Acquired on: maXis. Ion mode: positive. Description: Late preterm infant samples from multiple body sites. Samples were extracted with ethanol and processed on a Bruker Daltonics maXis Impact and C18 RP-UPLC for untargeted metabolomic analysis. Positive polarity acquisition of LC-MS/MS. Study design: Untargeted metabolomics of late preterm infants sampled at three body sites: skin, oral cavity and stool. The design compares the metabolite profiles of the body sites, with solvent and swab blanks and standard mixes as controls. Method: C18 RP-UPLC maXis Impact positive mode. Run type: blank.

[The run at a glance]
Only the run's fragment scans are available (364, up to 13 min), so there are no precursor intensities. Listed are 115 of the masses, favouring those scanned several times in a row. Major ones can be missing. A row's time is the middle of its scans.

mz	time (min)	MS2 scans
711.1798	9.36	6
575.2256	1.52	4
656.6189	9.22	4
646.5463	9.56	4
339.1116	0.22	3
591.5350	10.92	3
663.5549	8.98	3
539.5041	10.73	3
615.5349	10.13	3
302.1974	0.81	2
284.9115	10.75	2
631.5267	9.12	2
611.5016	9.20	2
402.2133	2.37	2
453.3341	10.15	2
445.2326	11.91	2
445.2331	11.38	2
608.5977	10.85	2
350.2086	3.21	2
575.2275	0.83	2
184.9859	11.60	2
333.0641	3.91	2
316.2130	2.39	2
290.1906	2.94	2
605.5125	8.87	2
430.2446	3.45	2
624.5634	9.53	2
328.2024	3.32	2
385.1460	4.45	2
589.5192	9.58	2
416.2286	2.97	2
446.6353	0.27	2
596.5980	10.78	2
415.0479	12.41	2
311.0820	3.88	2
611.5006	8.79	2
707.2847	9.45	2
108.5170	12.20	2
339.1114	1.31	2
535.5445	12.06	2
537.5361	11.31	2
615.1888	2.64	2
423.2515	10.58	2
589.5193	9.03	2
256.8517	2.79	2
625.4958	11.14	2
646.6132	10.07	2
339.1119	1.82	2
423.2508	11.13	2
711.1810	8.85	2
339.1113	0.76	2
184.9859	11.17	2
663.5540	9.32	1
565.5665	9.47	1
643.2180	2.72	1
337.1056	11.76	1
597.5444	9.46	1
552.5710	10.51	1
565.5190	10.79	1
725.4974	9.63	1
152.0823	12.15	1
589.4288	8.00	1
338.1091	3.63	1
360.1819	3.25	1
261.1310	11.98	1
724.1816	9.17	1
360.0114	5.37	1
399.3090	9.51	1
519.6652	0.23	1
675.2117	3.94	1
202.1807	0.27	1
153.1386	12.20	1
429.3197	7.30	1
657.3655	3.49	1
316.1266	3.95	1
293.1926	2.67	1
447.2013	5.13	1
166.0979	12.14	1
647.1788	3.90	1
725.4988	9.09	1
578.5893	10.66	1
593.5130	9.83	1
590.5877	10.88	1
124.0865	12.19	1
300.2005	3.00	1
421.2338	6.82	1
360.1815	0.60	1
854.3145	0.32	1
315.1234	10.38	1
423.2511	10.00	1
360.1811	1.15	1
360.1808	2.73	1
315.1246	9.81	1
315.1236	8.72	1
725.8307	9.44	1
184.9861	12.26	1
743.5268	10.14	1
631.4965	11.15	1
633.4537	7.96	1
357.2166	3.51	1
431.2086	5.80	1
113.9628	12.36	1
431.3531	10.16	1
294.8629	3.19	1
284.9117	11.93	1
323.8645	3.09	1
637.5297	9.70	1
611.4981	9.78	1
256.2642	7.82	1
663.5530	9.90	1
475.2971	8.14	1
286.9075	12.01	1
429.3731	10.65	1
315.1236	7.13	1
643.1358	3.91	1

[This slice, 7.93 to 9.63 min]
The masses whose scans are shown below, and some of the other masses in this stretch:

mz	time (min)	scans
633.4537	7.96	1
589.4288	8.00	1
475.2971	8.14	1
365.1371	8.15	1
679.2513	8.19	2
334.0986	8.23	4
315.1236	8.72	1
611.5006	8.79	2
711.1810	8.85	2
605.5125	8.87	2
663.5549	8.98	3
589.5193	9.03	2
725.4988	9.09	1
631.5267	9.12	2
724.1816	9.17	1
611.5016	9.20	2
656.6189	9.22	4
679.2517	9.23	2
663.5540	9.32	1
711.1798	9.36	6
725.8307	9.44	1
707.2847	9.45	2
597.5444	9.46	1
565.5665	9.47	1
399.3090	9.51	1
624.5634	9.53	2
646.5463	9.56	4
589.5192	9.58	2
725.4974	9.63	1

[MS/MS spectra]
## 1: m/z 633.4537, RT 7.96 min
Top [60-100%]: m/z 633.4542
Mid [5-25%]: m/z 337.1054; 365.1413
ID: Likely formula C32H66O10 ([M+Na]+, ion C32H66NaO10+). Another ion of the same compound would help confirm this.
Peak formulas, by exact mass: m/z 633.4542 C32H66NaO10+ precursor; m/z 365.1413 C13H26NaO10+

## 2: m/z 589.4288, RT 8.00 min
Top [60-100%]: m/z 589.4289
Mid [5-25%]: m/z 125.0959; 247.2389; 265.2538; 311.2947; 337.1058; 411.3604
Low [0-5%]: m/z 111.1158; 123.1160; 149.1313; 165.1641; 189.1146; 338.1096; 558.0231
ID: Tentative composition C30H62NaO9+. Another ion of the same compound would help confirm this.
Peak formulas, by exact mass: m/z 589.4289 C30H62NaO9+ precursor; m/z 311.2947 C20H39O2+; m/z 189.1146 C9H17O4+; m/z 165.1641 C12H21+; m/z 125.0959 C8H13O+; m/z 111.1158 C8H15+

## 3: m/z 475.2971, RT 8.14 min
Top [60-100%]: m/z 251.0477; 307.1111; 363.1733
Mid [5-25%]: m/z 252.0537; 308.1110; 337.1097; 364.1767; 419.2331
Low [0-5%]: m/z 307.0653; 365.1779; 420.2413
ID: Tentatively bis(2,4-ditert-butylphenyl) hydrogen phosphate, CC(C)(C)c1ccc(OP(=O)(O)Oc2ccc(C(C)(C)C)cc2C(C)(C)C)c(C(C)(C)C)c1 (C28H43O4P, [M+H]+). Likely class: Organic phosphoric acids and derivatives.
Peak formulas, by exact mass: m/z 419.2331 C24H36O4P+ loss of C4H8; m/z 363.1733 C20H28O4P+ loss of C8H16; m/z 307.1111 C16H20O4P+ loss of C12H24
Ranked candidates for C28H43O4P [M+H]+: bis(2,4-ditert-butylphenyl) hydrogen phosphate, CC(C)(C)c1ccc(OP(=O)(O)Oc2ccc(C(C)(C)C)cc2C(C)(C)C)c(C(C)(C)C)c1: 0.57; other: 0.43

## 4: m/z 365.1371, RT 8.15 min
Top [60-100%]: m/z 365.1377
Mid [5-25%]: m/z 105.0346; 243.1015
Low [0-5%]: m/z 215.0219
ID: Likely formula C20H22O5 ([M+Na]+, ion C20H22NaO5+). Likely class: Benzene and substituted derivatives. This scan alone may not settle the call.
Peak formulas, by exact mass: m/z 365.1377 C20H22NaO5+ precursor; m/z 105.0346 C7H5O+
Ranked candidates for C20H22O5 [M+Na]+: Di(propylene glycol) dibenzoate, CC(COCC(C)OC(=O)c1ccccc1)OC(=O)c1ccccc1: 0.18; 2-(2-benzoyloxypropoxy)propyl benzoate, CC(COC(=O)c1ccccc1)OCC(C)OC(=O)c1ccccc1: 0.14; 1-(1-benzoyloxypropoxy)propyl benzoate, CCC(OC(=O)c1ccccc1)OC(CC)OC(=O)c1ccccc1: 0.06; 3-(3-benzoyloxypropoxy)propyl benzoate, O=C(OCCCOCCCOC(=O)c1ccccc1)c1ccccc1: 0.03; other: 0.59

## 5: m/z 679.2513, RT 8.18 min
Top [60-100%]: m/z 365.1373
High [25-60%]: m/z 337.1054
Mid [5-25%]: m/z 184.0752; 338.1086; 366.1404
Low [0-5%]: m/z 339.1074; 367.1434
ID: Tentative formulas, best first: C40H39O10+ 0.13.

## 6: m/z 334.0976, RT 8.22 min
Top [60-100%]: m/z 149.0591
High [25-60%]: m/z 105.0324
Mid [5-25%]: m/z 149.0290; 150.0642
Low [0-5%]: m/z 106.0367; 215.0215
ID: No confident match or formula.

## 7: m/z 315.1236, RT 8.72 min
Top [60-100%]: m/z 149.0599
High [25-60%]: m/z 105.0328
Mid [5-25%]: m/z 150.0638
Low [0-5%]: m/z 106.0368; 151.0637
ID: Likely Diethylene glycol dibenzoate, O=C(OCCOCCOC(=O)c1ccccc1)c1ccccc1 or a close isomer (C18H18O5, [M+H]+).
Peak formulas, by exact mass: m/z 149.0599 C9H9O2+ loss of C9H10O3; m/z 105.0328 C7H5O+
Ranked candidates for C18H18O5 [M+H]+: Diethylene glycol dibenzoate, O=C(OCCOCCOC(=O)c1ccccc1)c1ccccc1: 0.42; other: 0.58

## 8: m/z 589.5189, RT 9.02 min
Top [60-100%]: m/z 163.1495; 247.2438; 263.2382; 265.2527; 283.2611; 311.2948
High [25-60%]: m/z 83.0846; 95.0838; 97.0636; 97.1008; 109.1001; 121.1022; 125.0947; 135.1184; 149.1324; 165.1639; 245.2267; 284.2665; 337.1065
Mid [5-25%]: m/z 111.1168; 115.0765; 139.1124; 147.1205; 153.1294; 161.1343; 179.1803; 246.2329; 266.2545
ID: Tentative composition C38H69O4+. Another ion of the same compound would help confirm this.
Peak formulas, by exact mass: m/z 311.2948 C20H39O2+; m/z 283.2611 C18H35O2+; m/z 265.2527 C18H33O+; m/z 263.2382 C18H31O+; m/z 247.2438 C18H31+; m/z 245.2267 C18H29+; m/z 179.1803 C13H23+; m/z 165.1639 C12H21+; m/z 163.1495 C12H19+; m/z 161.1343 C12H17+; m/z 153.1294 C10H17O+; m/z 149.1324 C11H17+; m/z 139.1124 C9H15O+; m/z 135.1184 C10H15+; m/z 125.0947 C8H13O+; m/z 121.1022 C9H13+; m/z 115.0765 C6H11O2+; m/z 111.1168 C8H15+; m/z 109.1001 C8H13+; m/z 97.1008 C7H13+; m/z 97.0636 C6H9O+; m/z 95.0838 C7H11+; m/z 83.0846 C6H11+

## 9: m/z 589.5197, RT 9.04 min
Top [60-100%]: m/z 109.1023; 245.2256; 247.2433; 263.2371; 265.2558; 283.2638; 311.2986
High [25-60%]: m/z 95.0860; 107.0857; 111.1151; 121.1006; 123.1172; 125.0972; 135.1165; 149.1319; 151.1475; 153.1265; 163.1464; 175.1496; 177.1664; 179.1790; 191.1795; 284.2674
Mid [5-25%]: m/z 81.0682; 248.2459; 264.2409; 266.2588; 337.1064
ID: Tentative formulas, best first: C38H69O4+ 0.71. If right, neutral C38H68O4, [M+H]+. Under C38H69O4+: fragment formulas: 311.2986 C20H39O2+, 283.2638 C18H35O2+, 265.2558 C18H33O+, 263.2371 C18H31O+, 247.2433 C18H31+, 245.2256 C18H29+, 191.1795 C14H23+, 179.1790 C13H23+, 175.1496 C13H19+, 153.1265 C10H17O+, 151.1475 C11H19+, 149.1319 C11H17+, 135.1165 C10H15+, 125.0972 C8H13O+, 123.1172 C9H15+, 121.1006 C9H13+, 109.1023 C8H13+, 107.0857 C8H11+, 95.0860 C7H11+, 81.0682 C6H9+.

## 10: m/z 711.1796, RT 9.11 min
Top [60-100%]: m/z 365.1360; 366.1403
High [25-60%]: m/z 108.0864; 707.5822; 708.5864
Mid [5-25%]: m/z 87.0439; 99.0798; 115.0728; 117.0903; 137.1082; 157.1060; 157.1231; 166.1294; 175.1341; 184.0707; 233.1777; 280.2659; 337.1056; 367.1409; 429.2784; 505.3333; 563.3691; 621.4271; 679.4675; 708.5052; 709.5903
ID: By mass alone: 137.1082 C8H13N2+, 87.0439 C4H7O2+.

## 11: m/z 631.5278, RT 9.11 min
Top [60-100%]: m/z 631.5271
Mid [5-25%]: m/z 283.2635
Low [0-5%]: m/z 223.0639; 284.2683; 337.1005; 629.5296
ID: Tentative formulas, best first: C35H71N2O7+ 0.14.

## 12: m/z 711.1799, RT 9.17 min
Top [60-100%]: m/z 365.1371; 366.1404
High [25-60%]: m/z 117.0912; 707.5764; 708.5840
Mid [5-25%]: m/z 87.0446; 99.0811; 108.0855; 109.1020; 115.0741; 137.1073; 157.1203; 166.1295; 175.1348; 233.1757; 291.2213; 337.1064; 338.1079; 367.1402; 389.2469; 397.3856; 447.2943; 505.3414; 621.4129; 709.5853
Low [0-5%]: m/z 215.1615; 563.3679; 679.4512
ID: By mass alone: 109.1020 C8H13+, 87.0446 C4H7O2+.

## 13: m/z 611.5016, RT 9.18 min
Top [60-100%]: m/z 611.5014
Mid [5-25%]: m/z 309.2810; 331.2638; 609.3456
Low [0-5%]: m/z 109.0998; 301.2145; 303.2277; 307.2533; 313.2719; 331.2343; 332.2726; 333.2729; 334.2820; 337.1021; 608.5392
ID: Tentatively the lipid FA 18:2 methyl ester (C19H34O2, [2M+Na]+). Another ion of the same compound would help confirm this.
Peak formulas, by exact mass: m/z 611.5014 C38H68NaO4+ precursor; m/z 313.2719 C19H37O3+; m/z 309.2810 C20H37O2+; m/z 303.2277 C18H32NaO2+

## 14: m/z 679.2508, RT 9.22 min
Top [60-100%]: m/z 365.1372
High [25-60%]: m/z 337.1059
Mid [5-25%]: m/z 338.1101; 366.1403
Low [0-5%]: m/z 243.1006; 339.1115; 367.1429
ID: Tentative formulas, best first: C29H43O18+ 0.08.

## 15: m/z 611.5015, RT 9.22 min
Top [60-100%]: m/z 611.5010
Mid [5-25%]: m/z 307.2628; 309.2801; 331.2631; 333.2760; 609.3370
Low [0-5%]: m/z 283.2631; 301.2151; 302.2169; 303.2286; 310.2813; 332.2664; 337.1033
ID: Tentative composition C38H68NaO4+. Another ion of the same compound would help confirm this.
Peak formulas, by exact mass: m/z 611.5010 C38H68NaO4+ precursor; m/z 303.2286 C18H32NaO2+; m/z 283.2631 C18H35O2+

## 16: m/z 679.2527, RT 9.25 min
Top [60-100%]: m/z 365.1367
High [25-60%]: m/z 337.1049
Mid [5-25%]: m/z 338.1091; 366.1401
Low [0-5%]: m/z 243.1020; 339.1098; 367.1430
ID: Tentative formulas, best first: C40H39O10+ 0.13.

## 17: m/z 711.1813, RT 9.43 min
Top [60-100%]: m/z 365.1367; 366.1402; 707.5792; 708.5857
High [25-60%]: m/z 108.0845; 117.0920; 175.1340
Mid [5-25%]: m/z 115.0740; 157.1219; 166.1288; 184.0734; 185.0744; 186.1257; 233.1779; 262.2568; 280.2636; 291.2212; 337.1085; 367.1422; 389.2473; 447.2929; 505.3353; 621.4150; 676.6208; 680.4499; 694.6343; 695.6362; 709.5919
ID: No confident match or formula.

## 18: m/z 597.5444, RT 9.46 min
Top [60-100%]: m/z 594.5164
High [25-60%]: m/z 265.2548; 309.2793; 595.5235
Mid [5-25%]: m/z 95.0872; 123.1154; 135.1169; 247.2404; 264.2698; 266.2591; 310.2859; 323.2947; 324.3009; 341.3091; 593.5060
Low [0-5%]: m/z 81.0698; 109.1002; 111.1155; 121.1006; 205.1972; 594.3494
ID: Tentative formulas, best first: C37H73O5+ 0.60. If right, neutral C37H72O5, [M+H]+. Under C37H73O5+: peaks explained: 341.3091 C21H41O3+, 323.2947 C21H39O2+, 309.2793 C20H37O2+, 265.2548 C18H33O+, 247.2404 C18H31+, 135.1169 C10H15+, 123.1154 C9H15+, 121.1006 C9H13+, 111.1155 C8H15+, 95.0872 C7H11+.

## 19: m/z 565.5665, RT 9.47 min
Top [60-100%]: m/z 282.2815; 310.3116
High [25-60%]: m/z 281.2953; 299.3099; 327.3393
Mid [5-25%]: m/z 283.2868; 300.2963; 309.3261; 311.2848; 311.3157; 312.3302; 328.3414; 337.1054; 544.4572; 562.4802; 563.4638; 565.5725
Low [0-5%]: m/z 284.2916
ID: Likely N-[2-(hexadecanoylamino)ethyl]octadecanamide, CCCCCCCCCCCCCCCCCC(=O)NCCNC(=O)CCCCCCCCCCCCCCC or a close isomer (C36H72N2O2, [M+H]+). Likely class: Fatty Acyls.
Peak formulas, by exact mass: m/z 565.5725 C36H73N2O2+ precursor; m/z 327.3393 C20H43N2O+; m/z 312.3302 C20H42NO+; m/z 310.3116 C20H40NO+; m/z 309.3261 C20H41N2+; m/z 282.2815 C18H36NO+; m/z 281.2953 C18H37N2+

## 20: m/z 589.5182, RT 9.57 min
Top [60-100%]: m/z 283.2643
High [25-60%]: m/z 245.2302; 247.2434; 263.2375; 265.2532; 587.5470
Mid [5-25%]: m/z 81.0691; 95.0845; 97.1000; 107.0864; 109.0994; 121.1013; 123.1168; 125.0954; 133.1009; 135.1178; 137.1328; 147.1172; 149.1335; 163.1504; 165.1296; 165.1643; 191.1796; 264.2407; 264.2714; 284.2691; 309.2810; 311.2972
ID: By mass alone: 165.1296 C11H17O+, 163.1504 C12H19+, 149.1335 C11H17+, 135.1178 C10H15+, 107.0864 C8H11+, 97.1000 C7H13+.

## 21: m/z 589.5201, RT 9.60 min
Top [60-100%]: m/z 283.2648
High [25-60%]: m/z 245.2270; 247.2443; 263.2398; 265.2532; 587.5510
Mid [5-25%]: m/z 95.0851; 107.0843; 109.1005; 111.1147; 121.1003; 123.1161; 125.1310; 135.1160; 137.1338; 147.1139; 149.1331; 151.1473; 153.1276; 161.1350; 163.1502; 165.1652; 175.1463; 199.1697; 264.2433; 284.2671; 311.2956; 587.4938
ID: Tentative formulas, best first: C38H69O4+ 0.63. If right, neutral C38H68O4, [M+H]+. Under C38H69O4+: assigned ions: 311.2956 C20H39O2+, 283.2648 C18H35O2+, 265.2532 C18H33O+, 263.2398 C18H31O+, 247.2443 C18H31+, 245.2270 C18H29+, 199.1697 C12H23O2+, 165.1652 C12H21+, 163.1502 C12H19+, 153.1276 C10H17O+, 151.1473 C11H19+, 149.1331 C11H17+, 137.1338 C10H17+, 135.1160 C10H15+, 125.1310 C9H17+, 123.1161 C9H15+, 121.1003 C9H13+, 109.1005 C8H13+, 107.0843 C8H11+, 95.0851 C7H11+.

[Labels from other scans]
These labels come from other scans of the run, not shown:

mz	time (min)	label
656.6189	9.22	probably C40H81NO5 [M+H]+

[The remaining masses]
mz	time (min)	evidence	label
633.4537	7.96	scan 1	probably C32H66O10 [M+Na]+
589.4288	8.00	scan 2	tentatively C30H62NaO9+
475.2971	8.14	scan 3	tentatively bis(2,4-ditert-butylphenyl) hydrogen phosphate, C28H43O4P [M+H]+, usually a lab contaminant
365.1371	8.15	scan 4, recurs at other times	probably C20H22O5 [M+Na]+ (perhaps background, or a peak's tail)
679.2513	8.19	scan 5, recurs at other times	unassigned (perhaps background, or a peak's tail)
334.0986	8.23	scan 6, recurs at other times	unassigned (perhaps background, or a peak's tail)
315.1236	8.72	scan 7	likely Diethylene glycol dibenzoate or an isomer, C18H18O5 [M+H]+, usually a lab contaminant
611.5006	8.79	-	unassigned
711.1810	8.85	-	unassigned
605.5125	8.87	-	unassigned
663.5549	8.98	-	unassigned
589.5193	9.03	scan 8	tentatively C38H69O4+
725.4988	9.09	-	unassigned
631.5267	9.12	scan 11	unassigned
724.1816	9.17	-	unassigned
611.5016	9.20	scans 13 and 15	tentatively FA 18:2 methyl ester, C19H34O2 [2M+Na]+
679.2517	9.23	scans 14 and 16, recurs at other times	unassigned (perhaps background, or a peak's tail)
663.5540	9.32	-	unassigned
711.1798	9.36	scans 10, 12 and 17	unassigned
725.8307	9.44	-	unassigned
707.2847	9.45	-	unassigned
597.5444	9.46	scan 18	unassigned
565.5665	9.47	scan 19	likely N-[2-(hexadecanoylamino)ethyl]octadecanamide or an isomer, C36H72N2O2 [M+H]+, usually a lab contaminant
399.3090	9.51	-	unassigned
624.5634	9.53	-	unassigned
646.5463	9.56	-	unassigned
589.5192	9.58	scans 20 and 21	unassigned
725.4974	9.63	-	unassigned